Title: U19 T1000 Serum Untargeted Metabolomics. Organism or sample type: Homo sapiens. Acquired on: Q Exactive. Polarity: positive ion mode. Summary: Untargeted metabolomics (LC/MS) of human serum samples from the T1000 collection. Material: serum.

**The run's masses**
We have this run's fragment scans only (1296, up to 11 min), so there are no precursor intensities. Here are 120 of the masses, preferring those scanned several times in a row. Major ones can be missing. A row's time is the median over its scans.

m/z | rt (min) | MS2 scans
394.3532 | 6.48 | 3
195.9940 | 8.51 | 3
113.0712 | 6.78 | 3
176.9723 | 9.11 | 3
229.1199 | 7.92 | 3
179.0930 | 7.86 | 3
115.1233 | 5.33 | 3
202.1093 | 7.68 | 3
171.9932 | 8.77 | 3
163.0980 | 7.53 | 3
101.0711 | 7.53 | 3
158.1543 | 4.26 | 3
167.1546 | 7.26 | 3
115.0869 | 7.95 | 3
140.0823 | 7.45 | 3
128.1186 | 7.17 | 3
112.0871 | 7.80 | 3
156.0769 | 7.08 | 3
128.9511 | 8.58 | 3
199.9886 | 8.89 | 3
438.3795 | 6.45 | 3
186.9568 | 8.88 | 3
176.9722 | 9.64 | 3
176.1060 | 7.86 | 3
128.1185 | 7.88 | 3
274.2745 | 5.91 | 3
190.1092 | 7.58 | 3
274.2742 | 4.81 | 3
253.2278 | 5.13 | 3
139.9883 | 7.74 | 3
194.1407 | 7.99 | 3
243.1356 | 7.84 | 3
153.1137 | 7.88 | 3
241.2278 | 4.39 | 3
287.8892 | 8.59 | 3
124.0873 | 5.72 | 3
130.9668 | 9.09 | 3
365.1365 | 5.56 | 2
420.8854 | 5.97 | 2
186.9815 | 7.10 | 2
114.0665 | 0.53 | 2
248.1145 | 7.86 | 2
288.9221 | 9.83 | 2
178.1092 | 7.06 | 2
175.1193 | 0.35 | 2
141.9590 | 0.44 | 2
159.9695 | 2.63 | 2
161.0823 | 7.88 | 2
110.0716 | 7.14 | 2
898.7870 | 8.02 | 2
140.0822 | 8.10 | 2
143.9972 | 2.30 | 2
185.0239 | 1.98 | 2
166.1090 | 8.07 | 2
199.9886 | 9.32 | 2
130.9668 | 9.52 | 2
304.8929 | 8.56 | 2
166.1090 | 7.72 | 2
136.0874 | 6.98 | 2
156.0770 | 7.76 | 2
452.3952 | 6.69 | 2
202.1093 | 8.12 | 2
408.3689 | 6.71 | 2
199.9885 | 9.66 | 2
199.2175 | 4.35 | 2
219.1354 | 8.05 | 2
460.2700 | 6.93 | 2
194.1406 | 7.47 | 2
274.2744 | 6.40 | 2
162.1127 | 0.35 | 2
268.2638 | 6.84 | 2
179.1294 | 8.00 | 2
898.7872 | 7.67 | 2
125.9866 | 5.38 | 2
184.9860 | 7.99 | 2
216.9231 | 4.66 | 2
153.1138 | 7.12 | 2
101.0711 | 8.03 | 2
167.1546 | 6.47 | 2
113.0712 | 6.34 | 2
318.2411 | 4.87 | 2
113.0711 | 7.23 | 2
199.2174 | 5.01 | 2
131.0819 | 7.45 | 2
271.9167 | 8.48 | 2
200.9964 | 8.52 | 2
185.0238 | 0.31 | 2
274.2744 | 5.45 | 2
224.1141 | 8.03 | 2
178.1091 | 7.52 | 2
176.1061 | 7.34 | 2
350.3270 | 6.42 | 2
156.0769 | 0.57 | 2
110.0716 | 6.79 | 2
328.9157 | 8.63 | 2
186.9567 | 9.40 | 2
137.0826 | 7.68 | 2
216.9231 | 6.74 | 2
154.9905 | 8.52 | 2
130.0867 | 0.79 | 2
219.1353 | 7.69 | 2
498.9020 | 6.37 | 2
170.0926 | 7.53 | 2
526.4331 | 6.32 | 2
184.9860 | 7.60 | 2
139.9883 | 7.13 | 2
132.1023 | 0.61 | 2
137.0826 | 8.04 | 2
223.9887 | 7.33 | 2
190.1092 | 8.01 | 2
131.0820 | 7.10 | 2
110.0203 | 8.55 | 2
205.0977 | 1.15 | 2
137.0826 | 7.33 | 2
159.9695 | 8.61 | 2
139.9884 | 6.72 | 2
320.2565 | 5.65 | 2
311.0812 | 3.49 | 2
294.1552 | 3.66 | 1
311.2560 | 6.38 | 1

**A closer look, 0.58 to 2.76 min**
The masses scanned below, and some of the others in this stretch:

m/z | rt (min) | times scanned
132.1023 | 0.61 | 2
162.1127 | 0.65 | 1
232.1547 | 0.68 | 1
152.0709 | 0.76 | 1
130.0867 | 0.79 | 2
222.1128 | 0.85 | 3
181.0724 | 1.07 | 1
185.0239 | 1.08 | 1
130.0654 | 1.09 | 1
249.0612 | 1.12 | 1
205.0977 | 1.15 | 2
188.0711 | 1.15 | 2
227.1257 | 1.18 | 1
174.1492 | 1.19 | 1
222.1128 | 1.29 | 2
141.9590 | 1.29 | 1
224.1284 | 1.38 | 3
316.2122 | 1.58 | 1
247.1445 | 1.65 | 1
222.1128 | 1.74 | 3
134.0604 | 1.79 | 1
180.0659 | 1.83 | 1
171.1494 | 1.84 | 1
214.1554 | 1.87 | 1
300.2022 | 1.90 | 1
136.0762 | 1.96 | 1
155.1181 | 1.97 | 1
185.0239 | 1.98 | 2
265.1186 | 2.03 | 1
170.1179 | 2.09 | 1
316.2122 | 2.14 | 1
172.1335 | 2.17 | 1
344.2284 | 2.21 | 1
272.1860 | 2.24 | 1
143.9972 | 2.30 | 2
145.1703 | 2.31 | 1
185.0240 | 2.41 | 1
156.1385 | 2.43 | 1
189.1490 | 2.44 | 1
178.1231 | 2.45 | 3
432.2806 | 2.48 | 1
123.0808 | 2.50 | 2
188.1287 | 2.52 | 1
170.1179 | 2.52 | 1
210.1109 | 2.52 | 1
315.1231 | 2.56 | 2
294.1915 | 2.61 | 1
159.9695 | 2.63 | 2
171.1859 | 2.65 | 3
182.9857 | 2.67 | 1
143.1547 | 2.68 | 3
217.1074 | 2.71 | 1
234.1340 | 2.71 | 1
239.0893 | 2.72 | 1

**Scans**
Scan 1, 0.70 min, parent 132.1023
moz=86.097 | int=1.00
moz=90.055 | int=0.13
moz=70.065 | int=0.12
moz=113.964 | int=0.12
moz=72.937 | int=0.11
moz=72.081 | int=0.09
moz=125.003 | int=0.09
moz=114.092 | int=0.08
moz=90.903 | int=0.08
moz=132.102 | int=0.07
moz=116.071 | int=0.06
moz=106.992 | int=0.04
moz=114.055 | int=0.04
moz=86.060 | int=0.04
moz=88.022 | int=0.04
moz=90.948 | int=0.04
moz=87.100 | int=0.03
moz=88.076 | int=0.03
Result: Likely formula C6H13NO2 ([M+H]+, ion C6H14NO2+). (p = 0.92).
Assigned peaks:
  70.065: C4H8N+
  72.081: C4H10N+
  86.097: C5H12N+
  90.055: C3H8NO2+
  114.092: C6H12NO+
  116.071: C5H10NO2+
  132.102: C6H14NO2+ (precursor)

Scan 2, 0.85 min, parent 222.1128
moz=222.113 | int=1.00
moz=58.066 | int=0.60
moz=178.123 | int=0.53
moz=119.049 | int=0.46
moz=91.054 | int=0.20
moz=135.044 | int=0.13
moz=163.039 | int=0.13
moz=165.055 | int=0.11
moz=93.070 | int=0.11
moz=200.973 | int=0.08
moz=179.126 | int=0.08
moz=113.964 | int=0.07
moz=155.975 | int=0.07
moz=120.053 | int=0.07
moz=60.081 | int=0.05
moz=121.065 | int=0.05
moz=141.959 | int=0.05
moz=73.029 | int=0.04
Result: Composition C12H16NO3+; not identified further. (p = 1.00).
Assigned peaks:
  58.066: C3H8N+
  60.081: C3H10N+
  73.029: C3H5O2+
  91.054: C7H7+
  93.070: C7H9+
  119.049: C8H7O+
  121.065: C8H9O+
  135.044: C8H7O2+
  163.039: C9H7O3+
  165.055: C9H9O3+
  178.123: C11H16NO+
  222.113: C12H16NO3+ (precursor)

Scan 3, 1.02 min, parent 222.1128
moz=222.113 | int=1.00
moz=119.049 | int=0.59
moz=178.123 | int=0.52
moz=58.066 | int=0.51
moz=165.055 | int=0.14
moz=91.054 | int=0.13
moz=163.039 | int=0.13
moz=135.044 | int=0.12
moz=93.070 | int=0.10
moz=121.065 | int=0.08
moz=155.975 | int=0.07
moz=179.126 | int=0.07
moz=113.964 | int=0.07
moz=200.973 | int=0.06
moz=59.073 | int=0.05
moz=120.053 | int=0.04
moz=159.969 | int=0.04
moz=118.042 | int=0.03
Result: Composition C12H16NO3+; not identified further. (p = 1.00).
Assigned peaks:
  58.066: C3H8N+
  91.054: C7H7+
  93.070: C7H9+
  119.049: C8H7O+
  121.065: C8H9O+
  135.044: C8H7O2+
  163.039: C9H7O3+
  165.055: C9H9O3+
  178.123: C11H16NO+
  222.113: C12H16NO3+ (precursor)

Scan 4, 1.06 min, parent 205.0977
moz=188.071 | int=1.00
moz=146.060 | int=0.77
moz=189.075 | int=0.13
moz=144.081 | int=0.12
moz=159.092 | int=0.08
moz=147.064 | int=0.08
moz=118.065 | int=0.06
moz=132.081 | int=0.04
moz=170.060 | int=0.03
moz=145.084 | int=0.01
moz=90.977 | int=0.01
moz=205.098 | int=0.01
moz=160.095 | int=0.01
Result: [M+H]+, C11H12N2O2, c1(CC(N)C(=O)O)c[nH]c2ccccc12, Tryptophan [level 2] Could also be O=C(O)CNCc1c[nH]c2ccccc12. (Organoheterocyclic compounds > Indoles and derivatives).
Assigned peaks:
  118.065: C8H8N+
  132.081: C9H10N+
  144.081: C10H10N+
  146.060: C9H8NO+
  159.092: C10H11N2+
  170.060: C11H8NO+
  188.071: C11H10NO2+
  205.098: C11H13N2O2+ (precursor)

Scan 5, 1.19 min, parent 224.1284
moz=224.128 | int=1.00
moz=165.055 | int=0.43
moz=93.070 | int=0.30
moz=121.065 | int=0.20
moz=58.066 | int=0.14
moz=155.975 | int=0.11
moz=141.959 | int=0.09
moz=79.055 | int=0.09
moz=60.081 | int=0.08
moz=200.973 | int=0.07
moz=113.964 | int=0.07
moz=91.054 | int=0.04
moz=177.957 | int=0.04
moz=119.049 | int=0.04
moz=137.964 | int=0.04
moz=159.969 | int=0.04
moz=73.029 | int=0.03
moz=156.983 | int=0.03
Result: Composition C12H18NO3+; not identified further. (p = 1.00).
Assigned peaks:
  58.066: C3H8N+
  60.081: C3H10N+
  73.029: C3H5O2+
  79.055: C6H7+
  91.054: C7H7+
  93.070: C7H9+
  119.049: C8H7O+
  121.065: C8H9O+
  165.055: C9H9O3+
  224.128: C12H18NO3+ (precursor)

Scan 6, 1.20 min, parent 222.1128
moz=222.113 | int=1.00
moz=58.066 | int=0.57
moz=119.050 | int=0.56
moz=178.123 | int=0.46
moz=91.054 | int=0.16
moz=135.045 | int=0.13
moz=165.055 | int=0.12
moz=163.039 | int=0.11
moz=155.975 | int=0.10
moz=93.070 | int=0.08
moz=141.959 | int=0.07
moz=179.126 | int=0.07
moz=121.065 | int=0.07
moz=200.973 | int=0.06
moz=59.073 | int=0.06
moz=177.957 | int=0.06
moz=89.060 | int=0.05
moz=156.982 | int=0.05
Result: Composition C12H16NO3+; not identified further. (p = 1.00).
Assigned peaks:
  58.066: C3H8N+
  91.054: C7H7+
  93.070: C7H9+
  119.050: C8H7O+
  121.065: C8H9O+
  135.045: C8H7O2+
  163.039: C9H7O3+
  165.055: C9H9O3+
  178.123: C11H16NO+
  222.113: C12H16NO3+ (precursor)

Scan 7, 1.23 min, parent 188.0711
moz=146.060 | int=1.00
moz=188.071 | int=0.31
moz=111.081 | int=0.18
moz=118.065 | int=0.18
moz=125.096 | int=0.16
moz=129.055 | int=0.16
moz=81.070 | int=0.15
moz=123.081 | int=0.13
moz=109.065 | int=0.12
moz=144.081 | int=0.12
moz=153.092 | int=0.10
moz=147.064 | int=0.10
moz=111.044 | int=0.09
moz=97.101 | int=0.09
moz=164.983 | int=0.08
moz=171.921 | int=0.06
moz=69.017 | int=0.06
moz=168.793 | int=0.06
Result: Comes out with scan 4, and together they fit one molecule, C11H12N2O2, as [M+H]+ there and [M+H-NH3]+ here. So this ion is probably C11H10NO2+.
Assigned peaks:
  111.044: C6H7O2+
  118.065: C8H8N+
  144.081: C10H10N+
  146.060: C9H8NO+
  188.071: C11H10NO2+ (precursor)

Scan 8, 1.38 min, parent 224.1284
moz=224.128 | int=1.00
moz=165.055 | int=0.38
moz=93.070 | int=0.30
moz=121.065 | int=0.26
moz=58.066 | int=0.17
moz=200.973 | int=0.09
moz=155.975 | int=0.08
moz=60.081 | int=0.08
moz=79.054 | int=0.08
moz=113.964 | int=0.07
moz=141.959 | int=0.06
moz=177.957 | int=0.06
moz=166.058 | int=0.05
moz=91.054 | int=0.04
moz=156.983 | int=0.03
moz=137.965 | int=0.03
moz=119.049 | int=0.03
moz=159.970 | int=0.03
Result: Composition C12H18NO3+; not identified further. (p = 1.00).
Assigned peaks:
  58.066: C3H8N+
  60.081: C3H10N+
  79.054: C6H7+
  91.054: C7H7+
  93.070: C7H9+
  119.049: C8H7O+
  121.065: C8H9O+
  165.055: C9H9O3+
  224.128: C12H18NO3+ (precursor)

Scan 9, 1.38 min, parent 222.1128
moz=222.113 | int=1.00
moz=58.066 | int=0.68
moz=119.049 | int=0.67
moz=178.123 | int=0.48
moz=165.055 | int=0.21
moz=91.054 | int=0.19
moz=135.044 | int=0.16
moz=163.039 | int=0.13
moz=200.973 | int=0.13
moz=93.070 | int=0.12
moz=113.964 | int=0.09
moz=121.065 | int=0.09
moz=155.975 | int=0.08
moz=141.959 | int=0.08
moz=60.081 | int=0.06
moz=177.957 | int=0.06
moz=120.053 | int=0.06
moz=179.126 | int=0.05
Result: Composition C12H16NO3+; not identified further. (p = 1.00).
Assigned peaks:
  58.066: C3H8N+
  60.081: C3H10N+
  91.054: C7H7+
  93.070: C7H9+
  119.049: C8H7O+
  121.065: C8H9O+
  135.044: C8H7O2+
  163.039: C9H7O3+
  165.055: C9H9O3+
  178.123: C11H16NO+
  222.113: C12H16NO3+ (precursor)

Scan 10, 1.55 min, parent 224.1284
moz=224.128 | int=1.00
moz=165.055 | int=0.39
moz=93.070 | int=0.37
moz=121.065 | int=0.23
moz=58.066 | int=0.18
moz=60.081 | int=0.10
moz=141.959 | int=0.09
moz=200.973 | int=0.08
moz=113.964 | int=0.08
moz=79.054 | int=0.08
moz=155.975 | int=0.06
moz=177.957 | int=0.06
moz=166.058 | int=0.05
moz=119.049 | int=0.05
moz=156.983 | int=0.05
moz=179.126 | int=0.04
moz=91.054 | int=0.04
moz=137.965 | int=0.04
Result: Composition C12H18NO3+; not identified further. (p = 1.00).
Assigned peaks:
  58.066: C3H8N+
  60.081: C3H10N+
  79.054: C6H7+
  91.054: C7H7+
  93.070: C7H9+
  119.049: C8H7O+
  121.065: C8H9O+
  165.055: C9H9O3+
  224.128: C12H18NO3+ (precursor)

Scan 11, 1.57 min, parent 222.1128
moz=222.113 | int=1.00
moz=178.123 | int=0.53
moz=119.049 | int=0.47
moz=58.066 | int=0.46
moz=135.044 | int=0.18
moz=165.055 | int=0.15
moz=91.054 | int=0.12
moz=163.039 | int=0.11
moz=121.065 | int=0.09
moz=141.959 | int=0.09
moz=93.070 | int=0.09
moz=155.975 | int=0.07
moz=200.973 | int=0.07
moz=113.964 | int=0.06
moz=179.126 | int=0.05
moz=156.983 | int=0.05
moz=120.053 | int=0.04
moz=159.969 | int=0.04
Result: Composition C12H16NO3+; not identified further. (p = 1.00).
Assigned peaks:
  58.066: C3H8N+
  91.054: C7H7+
  93.070: C7H9+
  119.049: C8H7O+
  121.065: C8H9O+
  135.044: C8H7O2+
  163.039: C9H7O3+
  165.055: C9H9O3+
  178.123: C11H16NO+
  222.113: C12H16NO3+ (precursor)

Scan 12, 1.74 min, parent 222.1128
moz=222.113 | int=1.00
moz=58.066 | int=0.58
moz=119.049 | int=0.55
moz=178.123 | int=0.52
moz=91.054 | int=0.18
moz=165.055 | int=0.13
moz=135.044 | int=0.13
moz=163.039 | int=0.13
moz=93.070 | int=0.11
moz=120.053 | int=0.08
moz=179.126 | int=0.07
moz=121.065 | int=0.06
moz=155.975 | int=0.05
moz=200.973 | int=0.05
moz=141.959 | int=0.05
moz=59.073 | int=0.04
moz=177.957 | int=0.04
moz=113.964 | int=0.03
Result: Composition C12H16NO3+; not identified further. (p = 1.00).
Assigned peaks:
  58.066: C3H8N+
  91.054: C7H7+
  93.070: C7H9+
  119.049: C8H7O+
  121.065: C8H9O+
  135.044: C8H7O2+
  163.039: C9H7O3+
  165.055: C9H9O3+
  178.123: C11H16NO+
  222.113: C12H16NO3+ (precursor)

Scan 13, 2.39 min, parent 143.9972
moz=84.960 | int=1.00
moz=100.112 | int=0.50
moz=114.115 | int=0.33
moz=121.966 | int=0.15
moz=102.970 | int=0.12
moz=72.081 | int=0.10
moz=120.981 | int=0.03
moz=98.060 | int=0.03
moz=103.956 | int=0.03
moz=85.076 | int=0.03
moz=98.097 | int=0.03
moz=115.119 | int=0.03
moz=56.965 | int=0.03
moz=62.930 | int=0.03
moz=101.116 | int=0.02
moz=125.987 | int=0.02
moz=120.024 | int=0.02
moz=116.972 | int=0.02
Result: Not annotated.

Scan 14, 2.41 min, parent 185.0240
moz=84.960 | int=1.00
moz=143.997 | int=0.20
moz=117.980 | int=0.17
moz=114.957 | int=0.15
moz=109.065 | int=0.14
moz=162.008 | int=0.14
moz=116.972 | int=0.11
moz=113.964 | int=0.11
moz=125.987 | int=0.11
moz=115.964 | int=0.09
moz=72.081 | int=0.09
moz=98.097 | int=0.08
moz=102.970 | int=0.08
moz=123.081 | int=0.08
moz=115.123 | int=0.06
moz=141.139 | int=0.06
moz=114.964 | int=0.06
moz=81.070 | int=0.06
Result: Likely inorganic or metal-containing ion. (p = 0.80)

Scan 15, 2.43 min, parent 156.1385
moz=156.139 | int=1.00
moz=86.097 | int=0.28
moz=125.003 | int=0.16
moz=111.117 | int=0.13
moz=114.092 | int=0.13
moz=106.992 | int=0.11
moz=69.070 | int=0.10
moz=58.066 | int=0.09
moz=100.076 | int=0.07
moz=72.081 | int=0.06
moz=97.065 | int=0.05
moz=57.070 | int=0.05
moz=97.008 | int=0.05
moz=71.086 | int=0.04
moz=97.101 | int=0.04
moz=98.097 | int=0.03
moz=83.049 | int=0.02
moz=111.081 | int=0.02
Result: Tentatively the lipid FA 9:1 amide (C9H17NO, [M+H]+). (p = 0.61).
Assigned peaks:
  57.070: C4H9+
  58.066: C3H8N+
  69.070: C5H9+
  71.086: C5H11+
  72.081: C4H10N+
  83.049: C5H7O+
  86.097: C5H12N+
  97.065: C6H9O+
  97.101: C7H13+
  98.097: C6H12N+
  100.076: C5H10NO+
  111.081: C7H11O+
  111.117: C8H15+
  114.092: C6H12NO+
  156.139: C9H18NO+ (precursor)

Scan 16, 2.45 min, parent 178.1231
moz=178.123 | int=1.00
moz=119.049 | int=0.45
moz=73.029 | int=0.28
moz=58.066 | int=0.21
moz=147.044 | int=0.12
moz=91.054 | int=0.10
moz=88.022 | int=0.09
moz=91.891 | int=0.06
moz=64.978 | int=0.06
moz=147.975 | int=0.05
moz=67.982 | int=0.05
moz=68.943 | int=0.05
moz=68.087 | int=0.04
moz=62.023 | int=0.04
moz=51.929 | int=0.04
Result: Composition C11H16NO+; not identified further. This scan alone may not settle the call. (p = 0.98).
Assigned peaks:
  58.066: C3H8N+
  91.054: C7H7+
  119.049: C8H7O+
  178.123: C11H16NO+ (precursor)
Structure candidates for C11H16NO [M]+, most likely first:
  trimethyl(phenacyl)azanium, C[N+](C)(C)CC(=O)c1ccccc1 (0.36)
  (2-formylphenyl)methyl-trimethylazanium, C[N+](C)(C)Cc1ccccc1C=O (0.13)
  (3-formylphenyl)methyl-trimethylazanium, C[N+](C)(C)Cc1cccc(C=O)c1 (0.09)
  (4-formylphenyl)methyl-trimethylazanium, C[N+](C)(C)Cc1ccc(C=O)cc1 (0.03)
  other (0.39)

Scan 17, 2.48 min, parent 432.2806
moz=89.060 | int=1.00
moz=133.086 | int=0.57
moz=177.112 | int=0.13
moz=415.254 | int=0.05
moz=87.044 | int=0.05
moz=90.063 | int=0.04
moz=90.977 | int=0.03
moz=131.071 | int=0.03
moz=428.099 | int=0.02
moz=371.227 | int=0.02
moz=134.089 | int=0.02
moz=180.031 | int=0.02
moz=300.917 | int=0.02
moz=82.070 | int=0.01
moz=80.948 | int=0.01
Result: [M+NH4]+ of C18H38O10, probably Nonaethylene glycol, OCCOCCOCCOCCOCCOCCOCCOCCOCCO. (p = 0.87). Class: Organooxygen compounds.
Assigned peaks:
  87.044: C4H7O2+
  89.060: C4H9O2+
  133.086: C6H13O3+
  177.112: C8H17O4+
  415.254: C18H39O10+
Structure candidates for C18H38O10 [M+NH4]+, most likely first:
  Nonaethylene glycol, OCCOCCOCCOCCOCCOCCOCCOCCOCCO (0.87)
  other (0.13)

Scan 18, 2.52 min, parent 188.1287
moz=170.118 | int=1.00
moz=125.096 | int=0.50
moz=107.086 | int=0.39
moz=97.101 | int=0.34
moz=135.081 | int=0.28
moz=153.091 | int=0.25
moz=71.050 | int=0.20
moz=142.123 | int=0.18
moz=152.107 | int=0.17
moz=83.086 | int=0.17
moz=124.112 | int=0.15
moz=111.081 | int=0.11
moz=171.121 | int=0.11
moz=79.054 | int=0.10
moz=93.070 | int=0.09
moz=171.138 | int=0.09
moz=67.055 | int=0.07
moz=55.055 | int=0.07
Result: Tentatively 9-amino-9-oxononanoic acid, NC(=O)CCCCCCCC(=O)O (C9H17NO3, [M+H]+). (p = 0.51). Class: Fatty Acyls.
Assigned peaks:
  55.055: C4H7+
  67.055: C5H7+
  71.050: C4H7O+
  79.054: C6H7+
  83.086: C6H11+
  93.070: C7H9+
  97.101: C7H13+
  107.086: C8H11+
  111.081: C7H11O+
  124.112: C8H14N+
  125.096: C8H13O+
  135.081: C9H11O+
  142.123: C8H16NO+
  152.107: C9H14NO+
  153.091: C9H13O2+
  170.118: C9H16NO2+
Structure candidates for C9H17NO3 [M+H]+, most likely first:
  9-amino-9-oxononanoic acid, NC(=O)CCCCCCCC(=O)O (0.51)
  8-amino-7-oxononanoic acid, CC(N)C(=O)CCCCCC(=O)O (0.07)
  8-amino-2-methyl-8-oxooctanoic acid, CC(CCCCCC(N)=O)C(=O)O (0.05)
  other (0.37)

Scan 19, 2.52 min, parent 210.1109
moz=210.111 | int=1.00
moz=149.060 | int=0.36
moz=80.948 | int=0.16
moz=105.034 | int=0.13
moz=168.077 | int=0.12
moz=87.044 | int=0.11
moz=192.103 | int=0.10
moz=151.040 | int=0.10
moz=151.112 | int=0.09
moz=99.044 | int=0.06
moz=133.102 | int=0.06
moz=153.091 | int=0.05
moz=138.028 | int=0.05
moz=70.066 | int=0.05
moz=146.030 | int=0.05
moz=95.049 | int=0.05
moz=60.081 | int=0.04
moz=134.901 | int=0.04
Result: Comes out with scan 18, and the two masses fit one molecule, C9H17NO3, as [M+H]+ there and [M+Na]+ here. So this ion is probably C9H17NNaO3+.

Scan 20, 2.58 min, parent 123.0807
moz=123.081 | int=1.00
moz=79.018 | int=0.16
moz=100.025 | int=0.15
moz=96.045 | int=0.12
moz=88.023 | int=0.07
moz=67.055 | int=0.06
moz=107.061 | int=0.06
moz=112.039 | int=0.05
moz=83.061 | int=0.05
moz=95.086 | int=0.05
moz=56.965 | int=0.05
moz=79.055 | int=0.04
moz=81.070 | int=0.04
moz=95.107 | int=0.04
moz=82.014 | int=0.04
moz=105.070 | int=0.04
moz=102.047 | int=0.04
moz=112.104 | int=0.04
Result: Likely formula C8H10O ([M+H]+, ion C8H11O+).

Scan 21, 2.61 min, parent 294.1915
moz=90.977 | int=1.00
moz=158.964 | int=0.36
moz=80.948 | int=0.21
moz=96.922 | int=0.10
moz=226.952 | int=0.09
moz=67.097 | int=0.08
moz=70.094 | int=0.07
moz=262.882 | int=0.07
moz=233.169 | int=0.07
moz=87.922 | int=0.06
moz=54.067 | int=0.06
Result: Likely inorganic or metal-containing ion. (p = 0.80)

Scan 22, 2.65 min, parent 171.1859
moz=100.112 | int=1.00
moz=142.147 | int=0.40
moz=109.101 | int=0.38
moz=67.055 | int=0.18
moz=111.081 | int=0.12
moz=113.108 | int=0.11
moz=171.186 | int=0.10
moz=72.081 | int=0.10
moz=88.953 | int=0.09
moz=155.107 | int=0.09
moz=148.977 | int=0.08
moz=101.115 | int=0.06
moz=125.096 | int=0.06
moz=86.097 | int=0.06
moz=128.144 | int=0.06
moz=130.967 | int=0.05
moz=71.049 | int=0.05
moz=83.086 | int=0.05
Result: Likely formula C10H22N2 ([M+H]+, ion C10H23N2+). (p = 0.86).
Assigned peaks:
  67.055: C5H7+
  72.081: C4H10N+
  83.086: C6H11+
  86.097: C5H12N+
  100.112: C6H14N+
  113.108: C6H13N2+
  128.144: C8H18N+
  171.186: C10H23N2+ (precursor)

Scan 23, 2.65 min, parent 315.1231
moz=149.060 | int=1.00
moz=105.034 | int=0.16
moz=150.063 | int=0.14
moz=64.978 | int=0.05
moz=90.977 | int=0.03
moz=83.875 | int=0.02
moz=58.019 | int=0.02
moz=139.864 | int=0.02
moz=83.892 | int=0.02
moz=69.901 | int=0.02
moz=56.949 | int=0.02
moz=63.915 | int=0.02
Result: Likely formula C18H18O5 ([M+H]+, ion C18H19O5+). This scan alone may not settle the call. (p = 0.77).
Assigned peaks:
  105.034: C7H5O+
  149.060: C9H9O2+
Structure candidates for C18H18O5 [M+H]+, most likely first:
  Diethylene glycol dibenzoate, O=C(OCCOCCOC(=O)c1ccccc1)c1ccccc1 (0.33)
  other (0.67)

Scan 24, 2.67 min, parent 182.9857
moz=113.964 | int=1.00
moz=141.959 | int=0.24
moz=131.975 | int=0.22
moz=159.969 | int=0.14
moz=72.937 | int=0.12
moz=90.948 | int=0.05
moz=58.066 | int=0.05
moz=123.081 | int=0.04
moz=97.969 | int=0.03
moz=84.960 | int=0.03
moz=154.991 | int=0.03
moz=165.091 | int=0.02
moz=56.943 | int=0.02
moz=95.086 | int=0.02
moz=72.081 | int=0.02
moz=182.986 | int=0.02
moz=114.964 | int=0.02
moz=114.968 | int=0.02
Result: Likely inorganic or metal-containing ion. (p = 0.80)

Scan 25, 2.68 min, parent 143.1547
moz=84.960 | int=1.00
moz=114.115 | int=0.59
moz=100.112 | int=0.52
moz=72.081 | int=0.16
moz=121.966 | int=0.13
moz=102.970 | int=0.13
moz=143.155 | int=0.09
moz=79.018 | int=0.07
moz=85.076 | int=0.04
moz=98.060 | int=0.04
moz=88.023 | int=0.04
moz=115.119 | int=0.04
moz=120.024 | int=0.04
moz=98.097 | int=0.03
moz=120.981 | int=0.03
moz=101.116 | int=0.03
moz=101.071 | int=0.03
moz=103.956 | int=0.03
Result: Likely formula C8H18N2 ([M+H]+, ion C8H19N2+). (p = 0.75).
Assigned peaks:
  72.081: C4H10N+
  85.076: C4H9N2+
  100.112: C6H14N+
  143.155: C8H19N2+ (precursor)

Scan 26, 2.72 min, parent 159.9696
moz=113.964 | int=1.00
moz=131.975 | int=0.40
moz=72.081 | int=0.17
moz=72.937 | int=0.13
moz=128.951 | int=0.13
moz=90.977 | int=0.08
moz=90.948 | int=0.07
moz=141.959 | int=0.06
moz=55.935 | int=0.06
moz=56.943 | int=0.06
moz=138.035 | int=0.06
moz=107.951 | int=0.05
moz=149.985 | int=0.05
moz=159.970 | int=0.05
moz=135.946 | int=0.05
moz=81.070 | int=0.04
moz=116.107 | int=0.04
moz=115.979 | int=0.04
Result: Likely inorganic or metal-containing ion. (p = 0.80)

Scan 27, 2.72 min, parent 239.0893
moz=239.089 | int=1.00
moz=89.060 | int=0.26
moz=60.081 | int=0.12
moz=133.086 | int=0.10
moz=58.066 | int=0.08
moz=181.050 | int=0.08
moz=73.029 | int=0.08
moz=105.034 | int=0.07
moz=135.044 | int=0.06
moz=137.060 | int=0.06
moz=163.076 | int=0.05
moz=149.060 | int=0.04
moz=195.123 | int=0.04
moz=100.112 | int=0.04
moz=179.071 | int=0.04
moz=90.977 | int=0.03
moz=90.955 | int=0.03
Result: Tentatively Lactone G (AA-DEG), O=C1CCCCC(=O)OCCOCCO1 (C10H16O5, [M+Na]+). This ion alone may not settle the call. (p = 0.58).
Assigned peaks:
  73.029: C3H5O2+
  89.060: C4H9O2+
  105.034: C7H5O+
  133.086: C6H13O3+
  135.044: C8H7O2+
  137.060: C8H9O2+
  149.060: C9H9O2+
  163.076: C10H11O2+
  179.071: C10H11O3+
  239.089: C10H16NaO5+ (precursor)

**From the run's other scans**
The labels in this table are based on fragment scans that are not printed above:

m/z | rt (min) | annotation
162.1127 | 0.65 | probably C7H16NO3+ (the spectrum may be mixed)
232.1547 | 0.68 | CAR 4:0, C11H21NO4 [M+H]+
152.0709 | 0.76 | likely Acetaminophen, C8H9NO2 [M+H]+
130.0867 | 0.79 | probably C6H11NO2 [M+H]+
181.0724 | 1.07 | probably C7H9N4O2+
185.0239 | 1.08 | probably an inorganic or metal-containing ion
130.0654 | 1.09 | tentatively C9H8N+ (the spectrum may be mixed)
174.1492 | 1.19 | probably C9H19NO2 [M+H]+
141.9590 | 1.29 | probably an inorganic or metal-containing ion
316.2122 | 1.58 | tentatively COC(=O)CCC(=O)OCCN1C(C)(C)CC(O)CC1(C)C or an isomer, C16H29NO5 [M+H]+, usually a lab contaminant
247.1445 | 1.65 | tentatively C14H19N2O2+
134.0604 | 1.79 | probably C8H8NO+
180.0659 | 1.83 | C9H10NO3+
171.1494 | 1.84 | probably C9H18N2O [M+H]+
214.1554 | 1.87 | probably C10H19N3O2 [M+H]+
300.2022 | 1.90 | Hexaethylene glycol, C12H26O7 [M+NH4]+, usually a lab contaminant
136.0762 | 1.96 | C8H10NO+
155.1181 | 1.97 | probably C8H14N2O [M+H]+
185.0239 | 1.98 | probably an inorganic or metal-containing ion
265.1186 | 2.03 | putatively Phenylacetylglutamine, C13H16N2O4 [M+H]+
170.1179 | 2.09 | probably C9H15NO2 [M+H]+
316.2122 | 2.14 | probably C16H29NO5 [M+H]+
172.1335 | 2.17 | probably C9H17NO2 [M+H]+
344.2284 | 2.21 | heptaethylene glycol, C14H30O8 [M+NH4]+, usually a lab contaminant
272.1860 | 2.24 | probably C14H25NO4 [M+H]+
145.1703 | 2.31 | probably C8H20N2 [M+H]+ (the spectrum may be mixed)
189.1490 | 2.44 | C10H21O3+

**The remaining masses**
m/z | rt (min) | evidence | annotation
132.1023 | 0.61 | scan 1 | probably C6H13NO2 [M+H]+
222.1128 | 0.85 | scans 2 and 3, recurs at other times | C12H16NO3+ (perhaps background, or a peak's tail)
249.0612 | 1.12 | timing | probably [M+2Na-H]+ of the molecule that gives 205.0977 (putatively Tryptophan or an isomer)
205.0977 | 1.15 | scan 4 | putatively Tryptophan or an isomer, C11H12N2O2 [M+H]+
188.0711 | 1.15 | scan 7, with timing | probably [M+H-NH3]+ of the molecule that gives 205.0977 (putatively Tryptophan or an isomer)
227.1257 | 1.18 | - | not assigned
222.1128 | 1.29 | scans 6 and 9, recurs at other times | C12H16NO3+ (perhaps background, or a peak's tail)
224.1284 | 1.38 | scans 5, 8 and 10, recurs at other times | C12H18NO3+ (perhaps background, or a peak's tail)
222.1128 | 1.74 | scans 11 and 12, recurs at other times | C12H16NO3+ (perhaps background, or a peak's tail)
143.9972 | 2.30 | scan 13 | not assigned
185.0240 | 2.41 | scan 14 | probably an inorganic or metal-containing ion
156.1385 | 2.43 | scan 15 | tentatively FA 9:1 amide, C9H17NO [M+H]+
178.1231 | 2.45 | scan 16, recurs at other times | probably C11H16NO+ (perhaps background, or a peak's tail)
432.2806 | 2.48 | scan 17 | likely Nonaethylene glycol, C18H38O10 [M+NH4]+, usually a lab contaminant
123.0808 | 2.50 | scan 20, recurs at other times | probably C8H10O [M+H]+ (perhaps background, or a peak's tail)
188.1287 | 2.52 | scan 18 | tentatively 9-amino-9-oxononanoic acid, C9H17NO3 [M+H]+
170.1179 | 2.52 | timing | probably [M+H-H2O]+ of the molecule that gives 188.1287 (tentatively 9-amino-9-oxononanoic acid)
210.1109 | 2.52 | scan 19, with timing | probably [M+Na]+ of the molecule that gives 188.1287 (tentatively 9-amino-9-oxononanoic acid)
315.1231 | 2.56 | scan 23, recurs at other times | probably C18H18O5 [M+H]+ (perhaps background, or a peak's tail)
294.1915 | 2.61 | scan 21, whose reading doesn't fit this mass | not assigned
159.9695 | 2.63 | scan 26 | probably an inorganic or metal-containing ion
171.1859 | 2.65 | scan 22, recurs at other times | probably C10H22N2 [M+H]+ (perhaps background, or a peak's tail)
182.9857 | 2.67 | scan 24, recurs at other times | probably an inorganic or metal-containing ion (perhaps background, or a peak's tail)
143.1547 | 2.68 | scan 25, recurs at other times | probably C8H18N2 [M+H]+ (perhaps background, or a peak's tail)
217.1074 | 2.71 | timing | probably [M+H]+ of the molecule that gives 239.0893 (tentatively Lactone G (AA-DEG)), usually a lab contaminant
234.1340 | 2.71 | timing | probably [M+NH4]+ of the molecule that gives 239.0893 (tentatively Lactone G (AA-DEG)), usually a lab contaminant
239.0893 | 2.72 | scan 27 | tentatively Lactone G (AA-DEG), C10H16O5 [M+Na]+, usually a lab contaminant

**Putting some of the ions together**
- At 1.15 min, 3 masses probably come from one molecule, putatively Tryptophan or an isomer (C11H12N2O2): 205.0977 [M+H]+, 249.0612 [M+2Na-H]+ and 188.0711 [M+H-NH3]+.
- At 2.52 min, 3 masses probably come from one molecule, tentatively 9-amino-9-oxononanoic acid (C9H17NO3): 188.1287 [M+H]+, 210.1109 [M+Na]+ and 170.1179 [M+H-H2O]+.
- At 2.72 min, 3 masses probably come from one molecule, tentatively Lactone G (AA-DEG) (C10H16O5), usually a lab contaminant: 239.0893 [M+Na]+, 217.1074 [M+H]+ and 234.1340 [M+NH4]+.